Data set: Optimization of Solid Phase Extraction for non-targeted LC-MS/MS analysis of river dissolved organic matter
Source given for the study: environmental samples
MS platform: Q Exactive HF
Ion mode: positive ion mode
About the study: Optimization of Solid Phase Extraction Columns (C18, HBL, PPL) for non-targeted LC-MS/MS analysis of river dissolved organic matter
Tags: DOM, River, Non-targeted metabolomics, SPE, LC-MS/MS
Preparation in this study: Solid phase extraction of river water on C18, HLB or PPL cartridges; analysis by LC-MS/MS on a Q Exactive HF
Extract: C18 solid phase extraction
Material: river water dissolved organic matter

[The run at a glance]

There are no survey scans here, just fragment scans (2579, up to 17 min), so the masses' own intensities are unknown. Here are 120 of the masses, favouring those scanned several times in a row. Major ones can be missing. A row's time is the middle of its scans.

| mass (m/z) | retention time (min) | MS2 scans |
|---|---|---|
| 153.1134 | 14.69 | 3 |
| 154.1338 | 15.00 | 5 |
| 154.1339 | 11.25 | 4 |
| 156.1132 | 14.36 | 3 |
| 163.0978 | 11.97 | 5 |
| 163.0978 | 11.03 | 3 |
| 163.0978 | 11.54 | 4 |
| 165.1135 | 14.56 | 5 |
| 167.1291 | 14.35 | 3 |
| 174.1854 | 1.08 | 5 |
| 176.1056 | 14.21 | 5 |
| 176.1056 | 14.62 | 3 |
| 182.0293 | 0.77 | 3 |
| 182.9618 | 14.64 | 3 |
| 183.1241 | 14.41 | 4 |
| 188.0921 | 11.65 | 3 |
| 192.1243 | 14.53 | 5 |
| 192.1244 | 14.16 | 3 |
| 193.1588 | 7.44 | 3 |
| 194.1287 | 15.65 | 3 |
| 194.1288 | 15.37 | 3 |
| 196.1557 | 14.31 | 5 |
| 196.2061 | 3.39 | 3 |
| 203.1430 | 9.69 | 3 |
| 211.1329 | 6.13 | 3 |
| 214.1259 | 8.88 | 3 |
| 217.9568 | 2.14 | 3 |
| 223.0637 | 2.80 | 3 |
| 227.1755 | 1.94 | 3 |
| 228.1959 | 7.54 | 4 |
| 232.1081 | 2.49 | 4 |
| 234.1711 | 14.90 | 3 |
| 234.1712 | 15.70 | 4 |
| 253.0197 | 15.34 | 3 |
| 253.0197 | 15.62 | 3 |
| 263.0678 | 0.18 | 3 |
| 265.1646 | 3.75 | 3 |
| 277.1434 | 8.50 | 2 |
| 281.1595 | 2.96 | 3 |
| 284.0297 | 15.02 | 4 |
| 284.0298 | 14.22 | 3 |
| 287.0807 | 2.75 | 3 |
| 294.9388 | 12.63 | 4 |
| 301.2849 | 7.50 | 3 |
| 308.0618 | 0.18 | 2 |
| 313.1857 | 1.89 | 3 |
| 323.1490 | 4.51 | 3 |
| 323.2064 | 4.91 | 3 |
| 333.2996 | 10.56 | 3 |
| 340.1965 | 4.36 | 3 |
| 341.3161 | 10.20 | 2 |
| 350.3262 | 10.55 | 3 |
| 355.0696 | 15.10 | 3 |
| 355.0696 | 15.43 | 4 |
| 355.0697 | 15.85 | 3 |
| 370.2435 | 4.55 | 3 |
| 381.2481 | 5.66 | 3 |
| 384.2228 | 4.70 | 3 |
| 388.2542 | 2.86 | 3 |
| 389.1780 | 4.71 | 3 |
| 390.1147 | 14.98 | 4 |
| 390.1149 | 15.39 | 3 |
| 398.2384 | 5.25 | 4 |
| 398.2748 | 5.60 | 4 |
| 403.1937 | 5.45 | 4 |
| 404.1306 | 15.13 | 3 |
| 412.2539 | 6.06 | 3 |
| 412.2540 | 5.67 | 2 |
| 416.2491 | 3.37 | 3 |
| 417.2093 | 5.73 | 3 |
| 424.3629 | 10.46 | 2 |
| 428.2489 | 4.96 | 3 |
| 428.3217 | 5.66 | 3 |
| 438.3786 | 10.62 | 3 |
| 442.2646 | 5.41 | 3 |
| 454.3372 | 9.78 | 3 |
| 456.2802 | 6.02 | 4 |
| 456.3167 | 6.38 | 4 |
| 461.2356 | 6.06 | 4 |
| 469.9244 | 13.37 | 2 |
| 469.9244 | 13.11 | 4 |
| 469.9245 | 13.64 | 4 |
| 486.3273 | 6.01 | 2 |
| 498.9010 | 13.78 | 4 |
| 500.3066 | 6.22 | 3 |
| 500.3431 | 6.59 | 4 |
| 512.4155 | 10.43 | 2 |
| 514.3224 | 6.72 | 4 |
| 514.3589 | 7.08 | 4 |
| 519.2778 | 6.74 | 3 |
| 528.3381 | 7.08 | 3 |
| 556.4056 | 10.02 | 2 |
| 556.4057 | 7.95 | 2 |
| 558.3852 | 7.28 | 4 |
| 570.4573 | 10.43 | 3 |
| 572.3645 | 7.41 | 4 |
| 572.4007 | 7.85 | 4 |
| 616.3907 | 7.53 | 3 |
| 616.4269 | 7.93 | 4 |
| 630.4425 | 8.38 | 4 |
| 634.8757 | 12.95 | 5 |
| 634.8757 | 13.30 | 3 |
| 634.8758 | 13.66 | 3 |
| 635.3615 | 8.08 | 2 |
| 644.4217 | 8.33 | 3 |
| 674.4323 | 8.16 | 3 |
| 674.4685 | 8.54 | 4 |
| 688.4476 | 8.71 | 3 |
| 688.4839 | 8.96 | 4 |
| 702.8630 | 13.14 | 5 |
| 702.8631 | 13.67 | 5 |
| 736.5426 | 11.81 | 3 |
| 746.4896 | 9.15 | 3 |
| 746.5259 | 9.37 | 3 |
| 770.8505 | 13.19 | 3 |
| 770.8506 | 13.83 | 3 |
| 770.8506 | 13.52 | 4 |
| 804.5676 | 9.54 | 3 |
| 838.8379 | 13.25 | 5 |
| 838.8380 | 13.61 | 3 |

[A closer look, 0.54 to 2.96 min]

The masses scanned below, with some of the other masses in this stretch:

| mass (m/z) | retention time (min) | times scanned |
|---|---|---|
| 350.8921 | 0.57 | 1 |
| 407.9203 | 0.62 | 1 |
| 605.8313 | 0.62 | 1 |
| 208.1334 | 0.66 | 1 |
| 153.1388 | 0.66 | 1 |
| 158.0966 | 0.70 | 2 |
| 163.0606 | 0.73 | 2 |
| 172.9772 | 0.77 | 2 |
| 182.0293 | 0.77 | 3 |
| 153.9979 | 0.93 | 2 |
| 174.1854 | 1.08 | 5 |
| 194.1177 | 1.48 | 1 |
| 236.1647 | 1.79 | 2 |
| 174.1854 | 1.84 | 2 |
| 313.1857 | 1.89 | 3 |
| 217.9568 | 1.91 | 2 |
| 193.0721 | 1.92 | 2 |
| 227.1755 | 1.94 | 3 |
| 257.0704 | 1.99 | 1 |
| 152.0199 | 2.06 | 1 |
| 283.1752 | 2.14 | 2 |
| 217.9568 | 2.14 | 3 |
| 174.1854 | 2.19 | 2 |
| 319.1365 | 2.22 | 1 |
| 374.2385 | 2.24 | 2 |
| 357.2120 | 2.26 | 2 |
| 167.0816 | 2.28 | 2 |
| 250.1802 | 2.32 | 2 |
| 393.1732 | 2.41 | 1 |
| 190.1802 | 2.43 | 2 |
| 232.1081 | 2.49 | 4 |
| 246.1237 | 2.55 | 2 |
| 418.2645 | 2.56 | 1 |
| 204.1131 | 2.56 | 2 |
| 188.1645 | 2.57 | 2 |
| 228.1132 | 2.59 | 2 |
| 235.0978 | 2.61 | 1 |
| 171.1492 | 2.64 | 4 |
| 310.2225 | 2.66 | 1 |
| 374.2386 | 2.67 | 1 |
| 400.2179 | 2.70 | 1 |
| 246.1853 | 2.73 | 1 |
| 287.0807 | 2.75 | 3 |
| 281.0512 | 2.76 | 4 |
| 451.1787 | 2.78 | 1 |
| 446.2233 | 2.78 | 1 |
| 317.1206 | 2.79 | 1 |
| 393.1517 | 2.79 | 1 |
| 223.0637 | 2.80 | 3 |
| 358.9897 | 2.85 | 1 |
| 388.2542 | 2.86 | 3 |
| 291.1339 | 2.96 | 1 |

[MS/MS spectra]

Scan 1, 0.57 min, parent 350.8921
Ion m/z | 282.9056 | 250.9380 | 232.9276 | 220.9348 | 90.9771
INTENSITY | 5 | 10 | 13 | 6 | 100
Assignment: Reads as inorganic or metal-containing ion. Estimated probability 0.80.

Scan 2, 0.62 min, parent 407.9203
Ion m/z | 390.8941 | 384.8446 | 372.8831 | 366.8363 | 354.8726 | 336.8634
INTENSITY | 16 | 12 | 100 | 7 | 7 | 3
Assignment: Precursor loses NH3 to 390.8941, H2O + NH3 to 372.8831.

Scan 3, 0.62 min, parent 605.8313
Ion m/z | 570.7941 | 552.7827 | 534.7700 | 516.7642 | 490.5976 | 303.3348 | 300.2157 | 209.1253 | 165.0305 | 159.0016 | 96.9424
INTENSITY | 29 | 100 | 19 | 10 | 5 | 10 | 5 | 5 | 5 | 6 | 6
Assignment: Reads as inorganic or metal-containing ion. Estimated probability 0.80.

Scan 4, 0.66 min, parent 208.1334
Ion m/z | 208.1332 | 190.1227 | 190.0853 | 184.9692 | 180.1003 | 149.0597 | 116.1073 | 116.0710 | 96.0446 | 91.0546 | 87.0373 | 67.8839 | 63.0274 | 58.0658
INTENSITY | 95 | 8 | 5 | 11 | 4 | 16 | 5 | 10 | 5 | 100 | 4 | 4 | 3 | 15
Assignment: Ion C12H18NO2+, likely [M]+ of C12H18NO2; structure open. Estimated probability 0.75.
Possible structures for C12H18NO2 [M]+ (probability): CC(=O)OC[N+](C)(C)Cc1ccccc1 (in silico), p=0.18; not listed, p=0.82
Peak assignments: 208.1332: C12H18NO2+ (precursor); 190.1227: C12H16NO+ (H2O lost); 149.0597: C9H9O2+ (C3H9N lost); 116.1073: C6H14NO+ (C6H4O lost); 116.0710: C5H10NO2+ (C7H8 lost); 96.0446: C5H6NO+; 91.0546: C7H7+; 58.0658: C3H8N+

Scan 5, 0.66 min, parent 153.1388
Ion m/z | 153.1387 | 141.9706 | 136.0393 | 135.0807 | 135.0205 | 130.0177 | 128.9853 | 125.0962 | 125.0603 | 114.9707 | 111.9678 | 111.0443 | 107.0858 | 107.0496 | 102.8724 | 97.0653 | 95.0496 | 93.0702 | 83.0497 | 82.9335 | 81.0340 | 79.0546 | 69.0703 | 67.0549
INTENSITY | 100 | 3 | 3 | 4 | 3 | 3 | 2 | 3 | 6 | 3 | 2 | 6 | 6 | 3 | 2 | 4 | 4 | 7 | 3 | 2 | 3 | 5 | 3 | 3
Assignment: Ion formula probably C9H17N2+. This scan alone may not settle the call.

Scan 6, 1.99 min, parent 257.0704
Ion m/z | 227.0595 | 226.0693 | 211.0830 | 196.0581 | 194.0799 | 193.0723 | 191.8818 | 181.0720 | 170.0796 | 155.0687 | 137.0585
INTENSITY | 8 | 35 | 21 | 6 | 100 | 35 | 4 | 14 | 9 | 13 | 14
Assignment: [M+H]+ of C9H12N4O3S, probably 1,3-dimethyl-7-(methylsulfinylmethyl)purine-2,6-dione, Cn1c(=O)c2c(ncn2C[S+](C)[O-])n(C)c1=O. Estimated probability 0.73. Likely class: Imidazopyrimidines.
Possible structures for C9H12N4O3S [M+H]+ (probability): 1,3-dimethyl-7-(methylsulfinylmethyl)purine-2,6-dione, Cn1c(=O)c2c(ncn2C[S+](C)[O-])n(C)c1=O, p=0.73; not listed, p=0.27
Peak assignments: 227.0595: C8H11N4O2S+ (CH2O lost); 211.0830: C8H11N4O3+ (CH2S lost); 194.0799: C8H10N4O2+•; 193.0723: C8H9N4O2+ (piece *Cn1cnc2c1c(=O)n(C)c(=O)n2C); 181.0720: C7H9N4O2+ (piece *n1cnc2c1c(=O)n(C)c(=O)n2C); 155.0687: C6H9N3O2+•; 137.0585: C6H7N3O+•

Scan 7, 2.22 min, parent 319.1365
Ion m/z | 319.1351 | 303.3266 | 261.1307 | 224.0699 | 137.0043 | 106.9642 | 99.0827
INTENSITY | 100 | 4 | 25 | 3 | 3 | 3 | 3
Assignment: Ion formula probably C12H24NaO8+. Estimated probability 0.74.
Peak assignments: 319.1351: C12H24NaO8+ (precursor); 261.1307: C10H22NaO6+ (C2H2O2 lost)

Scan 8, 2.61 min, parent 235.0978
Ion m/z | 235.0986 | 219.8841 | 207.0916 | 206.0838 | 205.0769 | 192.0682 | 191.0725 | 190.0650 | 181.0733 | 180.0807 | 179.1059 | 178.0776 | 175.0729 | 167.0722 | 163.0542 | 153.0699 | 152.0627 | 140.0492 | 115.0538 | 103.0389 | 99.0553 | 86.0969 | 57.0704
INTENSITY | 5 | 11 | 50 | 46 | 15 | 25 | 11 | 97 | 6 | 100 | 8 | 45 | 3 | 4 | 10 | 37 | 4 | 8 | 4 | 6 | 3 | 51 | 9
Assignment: Ion C14H11N4+, likely [M+H]+ of C14H10N4; structure open.

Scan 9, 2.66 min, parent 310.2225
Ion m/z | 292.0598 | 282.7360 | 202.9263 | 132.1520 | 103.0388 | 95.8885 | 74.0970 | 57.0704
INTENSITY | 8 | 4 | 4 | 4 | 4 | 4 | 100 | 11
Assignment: Ion formula probably C14H32NO6+. Estimated probability 0.53.
Peak assignments: 103.0388: C4H7O3+; 74.0970: C4H12N+; 57.0704: C4H9+

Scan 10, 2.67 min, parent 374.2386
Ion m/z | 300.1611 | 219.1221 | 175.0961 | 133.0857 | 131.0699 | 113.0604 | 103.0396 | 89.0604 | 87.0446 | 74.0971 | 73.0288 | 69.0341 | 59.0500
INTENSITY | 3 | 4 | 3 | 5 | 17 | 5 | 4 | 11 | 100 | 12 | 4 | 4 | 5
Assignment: Ion formula probably C15H36NO9+. Estimated probability 0.66.
Possible structures for C15H32O9 [M+NH4]+ (probability): COC(O)COCCOCCOCCOCCOCCOCCO, p=0.41; not listed, p=0.59
Peak assignments: 133.0857: C6H13O3+; 131.0699: C6H11O3+; 113.0604: C6H9O2+; 89.0604: C4H9O2+; 87.0446: C4H7O2+; 59.0500: C3H7O+

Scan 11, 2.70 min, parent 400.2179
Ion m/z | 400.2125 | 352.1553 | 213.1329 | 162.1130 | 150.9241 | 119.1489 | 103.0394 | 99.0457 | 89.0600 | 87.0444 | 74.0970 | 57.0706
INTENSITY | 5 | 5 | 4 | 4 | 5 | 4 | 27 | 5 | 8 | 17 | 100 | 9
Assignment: Ion formula probably C16H34NO10+. This spectrum alone may not be enough to confirm it. Estimated probability 0.66.
Peak assignments: 162.1130: C7H16NO3+; 103.0394: C4H7O3+; 89.0600: C4H9O2+; 87.0444: C4H7O2+; 57.0706: C4H9+

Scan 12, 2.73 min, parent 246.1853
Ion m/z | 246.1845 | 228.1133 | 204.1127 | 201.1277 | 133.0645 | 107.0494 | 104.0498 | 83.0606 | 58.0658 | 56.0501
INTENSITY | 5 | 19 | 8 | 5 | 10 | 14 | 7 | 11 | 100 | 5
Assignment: [M+H-H2O]+ of C16H25NO2, probably Desvenlafaxine, CN(C)CC(c1ccc(O)cc1)C1(O)CCCCC1. Estimated probability 0.78. Likely class: Organooxygen compounds.
Possible structures (probability): Desvenlafaxine, CN(C)CC(c1ccc(O)cc1)C1(O)CCCCC1 as [M+H-H2O]+, p=0.78; 4-[1-(cyclohexen-1-yl)-2-(dimethylamino)ethyl]phenol, CN(C)CC(C1=CCCCC1)c1ccc(O)cc1 as [M+H]+, p=0.07; not listed, p=0.15
Peak assignments: 246.1845: C16H24NO+ (precursor); 201.1277: C14H17O+ (C2H7N lost); 133.0645: C9H9O+; 107.0494: C7H7O+; 104.0498: C7H6N+; 58.0658: C3H8N+ dimethyliminium; 56.0501: C3H6N+

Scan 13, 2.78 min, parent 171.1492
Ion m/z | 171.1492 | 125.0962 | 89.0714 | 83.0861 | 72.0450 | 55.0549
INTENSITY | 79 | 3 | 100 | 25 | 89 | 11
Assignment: Ion C9H19N2O+, likely [M+H]+ of C9H18N2O; structure open. Estimated probability 0.90.
Possible structures for C9H18N2O [M+H]+ (probability): 3-Cyclohexyl-1,1-dimethylurea, CN(C)C(=O)NC1CCCCC1, p=0.24; not listed, p=0.76
Peak assignments: 171.1492: C9H19N2O+ (precursor); 89.0714: C3H9N2O+ (C6H10 lost); 83.0861: C6H11+ (C3H8N2O lost); 72.0450: C3H6NO+ (C6H13N lost); 55.0549: C4H7+

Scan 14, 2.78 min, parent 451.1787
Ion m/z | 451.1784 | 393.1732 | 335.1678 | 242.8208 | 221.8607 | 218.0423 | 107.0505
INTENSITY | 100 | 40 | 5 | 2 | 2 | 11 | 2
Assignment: Candidate ion formulas, none certain: C17H32NaO12+ 0.28; C23H31O7S+ 0.09.

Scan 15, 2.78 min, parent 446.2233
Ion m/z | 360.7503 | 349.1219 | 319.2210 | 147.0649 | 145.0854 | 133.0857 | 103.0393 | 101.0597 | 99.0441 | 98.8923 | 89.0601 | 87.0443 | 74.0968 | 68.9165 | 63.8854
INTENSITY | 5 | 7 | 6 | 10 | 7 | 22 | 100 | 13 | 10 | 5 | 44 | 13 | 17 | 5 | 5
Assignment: Ion formula probably C17H36NO12+. Estimated probability 0.68.
Peak assignments: 147.0649: C6H11O4+; 145.0854: C7H13O3+; 133.0857: C6H13O3+; 103.0393: C4H7O3+; 101.0597: C5H9O2+; 99.0441: C5H7O2+; 89.0601: C4H9O2+; 87.0443: C4H7O2+

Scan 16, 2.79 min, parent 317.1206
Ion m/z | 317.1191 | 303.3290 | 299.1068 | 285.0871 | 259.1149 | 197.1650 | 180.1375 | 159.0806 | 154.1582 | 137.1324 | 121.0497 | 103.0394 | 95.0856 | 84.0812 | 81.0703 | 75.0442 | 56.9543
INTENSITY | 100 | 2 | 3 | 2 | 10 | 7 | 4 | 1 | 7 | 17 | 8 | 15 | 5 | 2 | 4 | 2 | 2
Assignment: Ion formula probably C12H22NaO8+. Estimated probability 0.62.
Peak assignments: 317.1191: C12H22NaO8+ (precursor); 259.1149: C10H20NaO6+ (C2H2O2 lost); 159.0806: C11H11O+; 137.1324: C10H17+; 121.0497: C4H9O4+; 103.0394: C4H7O3+; 95.0856: C7H11+; 81.0703: C6H9+; 75.0442: C3H7O2+

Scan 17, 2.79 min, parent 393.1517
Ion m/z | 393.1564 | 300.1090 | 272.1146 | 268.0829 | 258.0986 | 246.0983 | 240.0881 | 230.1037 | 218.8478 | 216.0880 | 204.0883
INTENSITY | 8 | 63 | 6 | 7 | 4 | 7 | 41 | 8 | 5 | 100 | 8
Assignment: Tentatively COC(=O)NC(C(=O)OC)C(O)Cc1c(C)nc2n(C)c3nc[nH]c3c(=O)n12 (C16H20N6O6, [M+H]+). Estimated probability 0.67. Likely class: Carboxylic acids and derivatives.
Possible structures for C16H20N6O6 [M+H]+ (probability): COC(=O)NC(C(=O)OC)C(O)Cc1c(C)nc2n(C)c3nc[nH]c3c(=O)n12, p=0.67; COC(=O)NC(CC(O)c1c(C)nc2n(C)c3nc[nH]c3c(=O)n12)C(=O)OC (in silico), p=0.03; not listed, p=0.30
Peak assignments: 393.1564: C16H21N6O6+ (precursor); 300.1090: C14H14N5O3+ (C2H7NO3 lost); 272.1146: C13H14N5O2+; 268.0829: C13H10N5O2+; 240.0881: C12H10N5O+; 230.1037: C11H12N5O+; 216.0880: C10H10N5O+; 204.0883: C9H10N5O+

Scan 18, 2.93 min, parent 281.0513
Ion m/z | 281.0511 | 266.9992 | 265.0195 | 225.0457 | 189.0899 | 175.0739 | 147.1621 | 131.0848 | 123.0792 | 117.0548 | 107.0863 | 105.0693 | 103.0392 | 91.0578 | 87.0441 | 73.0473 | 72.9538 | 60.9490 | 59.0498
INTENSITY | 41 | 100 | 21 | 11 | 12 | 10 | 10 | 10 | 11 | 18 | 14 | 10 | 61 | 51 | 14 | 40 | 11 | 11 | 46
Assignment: Fragments with one fitting formula: 117.0548 C5H9O3+, 103.0392 C4H7O3+, 87.0441 C4H7O2+.

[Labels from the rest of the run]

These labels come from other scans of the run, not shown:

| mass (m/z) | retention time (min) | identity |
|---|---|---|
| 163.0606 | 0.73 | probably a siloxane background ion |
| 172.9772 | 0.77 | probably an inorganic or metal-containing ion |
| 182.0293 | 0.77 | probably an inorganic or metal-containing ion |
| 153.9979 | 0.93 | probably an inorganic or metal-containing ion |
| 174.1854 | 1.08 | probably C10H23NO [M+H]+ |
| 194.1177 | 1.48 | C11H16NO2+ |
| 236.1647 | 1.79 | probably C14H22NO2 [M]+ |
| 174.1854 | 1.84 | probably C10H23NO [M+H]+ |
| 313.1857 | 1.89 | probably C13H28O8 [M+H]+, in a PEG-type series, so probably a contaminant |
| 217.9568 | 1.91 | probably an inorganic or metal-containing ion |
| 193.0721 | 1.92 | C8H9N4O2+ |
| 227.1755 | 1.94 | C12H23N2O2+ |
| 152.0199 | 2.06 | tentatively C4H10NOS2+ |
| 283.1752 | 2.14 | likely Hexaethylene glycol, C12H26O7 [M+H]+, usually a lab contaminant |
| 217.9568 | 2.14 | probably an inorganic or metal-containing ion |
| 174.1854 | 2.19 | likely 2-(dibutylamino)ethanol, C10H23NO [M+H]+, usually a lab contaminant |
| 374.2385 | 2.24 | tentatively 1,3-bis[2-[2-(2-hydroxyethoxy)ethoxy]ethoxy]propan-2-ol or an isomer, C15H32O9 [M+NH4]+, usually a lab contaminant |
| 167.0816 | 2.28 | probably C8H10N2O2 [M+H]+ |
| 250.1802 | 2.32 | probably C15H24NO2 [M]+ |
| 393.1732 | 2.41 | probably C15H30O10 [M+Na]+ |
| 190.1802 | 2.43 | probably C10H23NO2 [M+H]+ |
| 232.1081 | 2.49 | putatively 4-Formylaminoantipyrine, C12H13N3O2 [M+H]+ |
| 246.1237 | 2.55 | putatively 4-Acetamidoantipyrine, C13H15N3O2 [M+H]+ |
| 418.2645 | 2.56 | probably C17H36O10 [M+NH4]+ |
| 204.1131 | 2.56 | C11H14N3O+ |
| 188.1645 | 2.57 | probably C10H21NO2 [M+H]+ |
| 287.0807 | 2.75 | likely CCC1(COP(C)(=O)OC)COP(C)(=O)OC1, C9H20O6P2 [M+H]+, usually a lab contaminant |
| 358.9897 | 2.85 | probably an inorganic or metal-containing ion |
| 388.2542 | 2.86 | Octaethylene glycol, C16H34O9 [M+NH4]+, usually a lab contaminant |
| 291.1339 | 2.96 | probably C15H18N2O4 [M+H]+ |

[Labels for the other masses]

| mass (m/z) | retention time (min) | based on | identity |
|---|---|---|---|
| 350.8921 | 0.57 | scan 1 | probably an inorganic or metal-containing ion |
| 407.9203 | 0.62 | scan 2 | unlabelled |
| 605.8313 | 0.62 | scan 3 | probably an inorganic or metal-containing ion |
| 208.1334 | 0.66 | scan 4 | probably C12H18NO2 [M]+ |
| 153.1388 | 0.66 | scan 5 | tentatively C9H17N2+ |
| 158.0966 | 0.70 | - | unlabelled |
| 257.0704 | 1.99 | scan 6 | likely 1,3-dimethyl-7-(methylsulfinylmethyl)purine-2,6-dione, C9H12N4O3S [M+H]+ |
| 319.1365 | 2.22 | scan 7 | tentatively C12H24NaO8+ |
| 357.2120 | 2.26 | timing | probably [M+H]+ of the molecule that gives 374.2385 (C15H32O9), usually a lab contaminant |
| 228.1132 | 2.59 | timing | probably [M+H-H2O]+ of the molecule that gives 246.1237 (putatively 4-Acetamidoantipyrine) |
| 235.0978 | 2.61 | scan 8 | probably C14H10N4 [M+H]+ |
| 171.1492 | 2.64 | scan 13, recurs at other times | probably C9H18N2O [M+H]+ (perhaps background, or a peak's tail) |
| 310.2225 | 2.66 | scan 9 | tentatively C14H32NO6+ |
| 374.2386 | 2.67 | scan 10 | tentatively C15H36NO9+ |
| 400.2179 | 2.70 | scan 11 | tentatively C16H34NO10+ |
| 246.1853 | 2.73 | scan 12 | likely Desvenlafaxine, C16H25NO2 [M+H-H2O]+ |
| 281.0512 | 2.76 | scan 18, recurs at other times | unlabelled (perhaps background, or a peak's tail) |
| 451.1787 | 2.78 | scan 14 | unlabelled |
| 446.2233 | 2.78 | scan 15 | tentatively C17H36NO12+ |
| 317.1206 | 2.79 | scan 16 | tentatively C12H22NaO8+ |
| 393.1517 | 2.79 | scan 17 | tentatively COC(=O)NC(C(=O)OC)C(O)Cc1c(C)nc2n(C)c3nc[nH]c3c(=O)n12, C16H20N6O6 [M+H]+ |
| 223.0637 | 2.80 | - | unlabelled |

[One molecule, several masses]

- At 2.24 min, 2 masses probably come from one molecule, tentatively 1,3-bis[2-[2-(2-hydroxyethoxy)ethoxy]ethoxy]propan-2-ol or an isomer (C15H32O9), usually a lab contaminant: 374.2385 [M+NH4]+ and 357.2120 [M+H]+.
- At 2.55 min, 2 masses probably come from one molecule, putatively 4-Acetamidoantipyrine (C13H15N3O2): 246.1237 [M+H]+ and 228.1132 [M+H-H2O]+.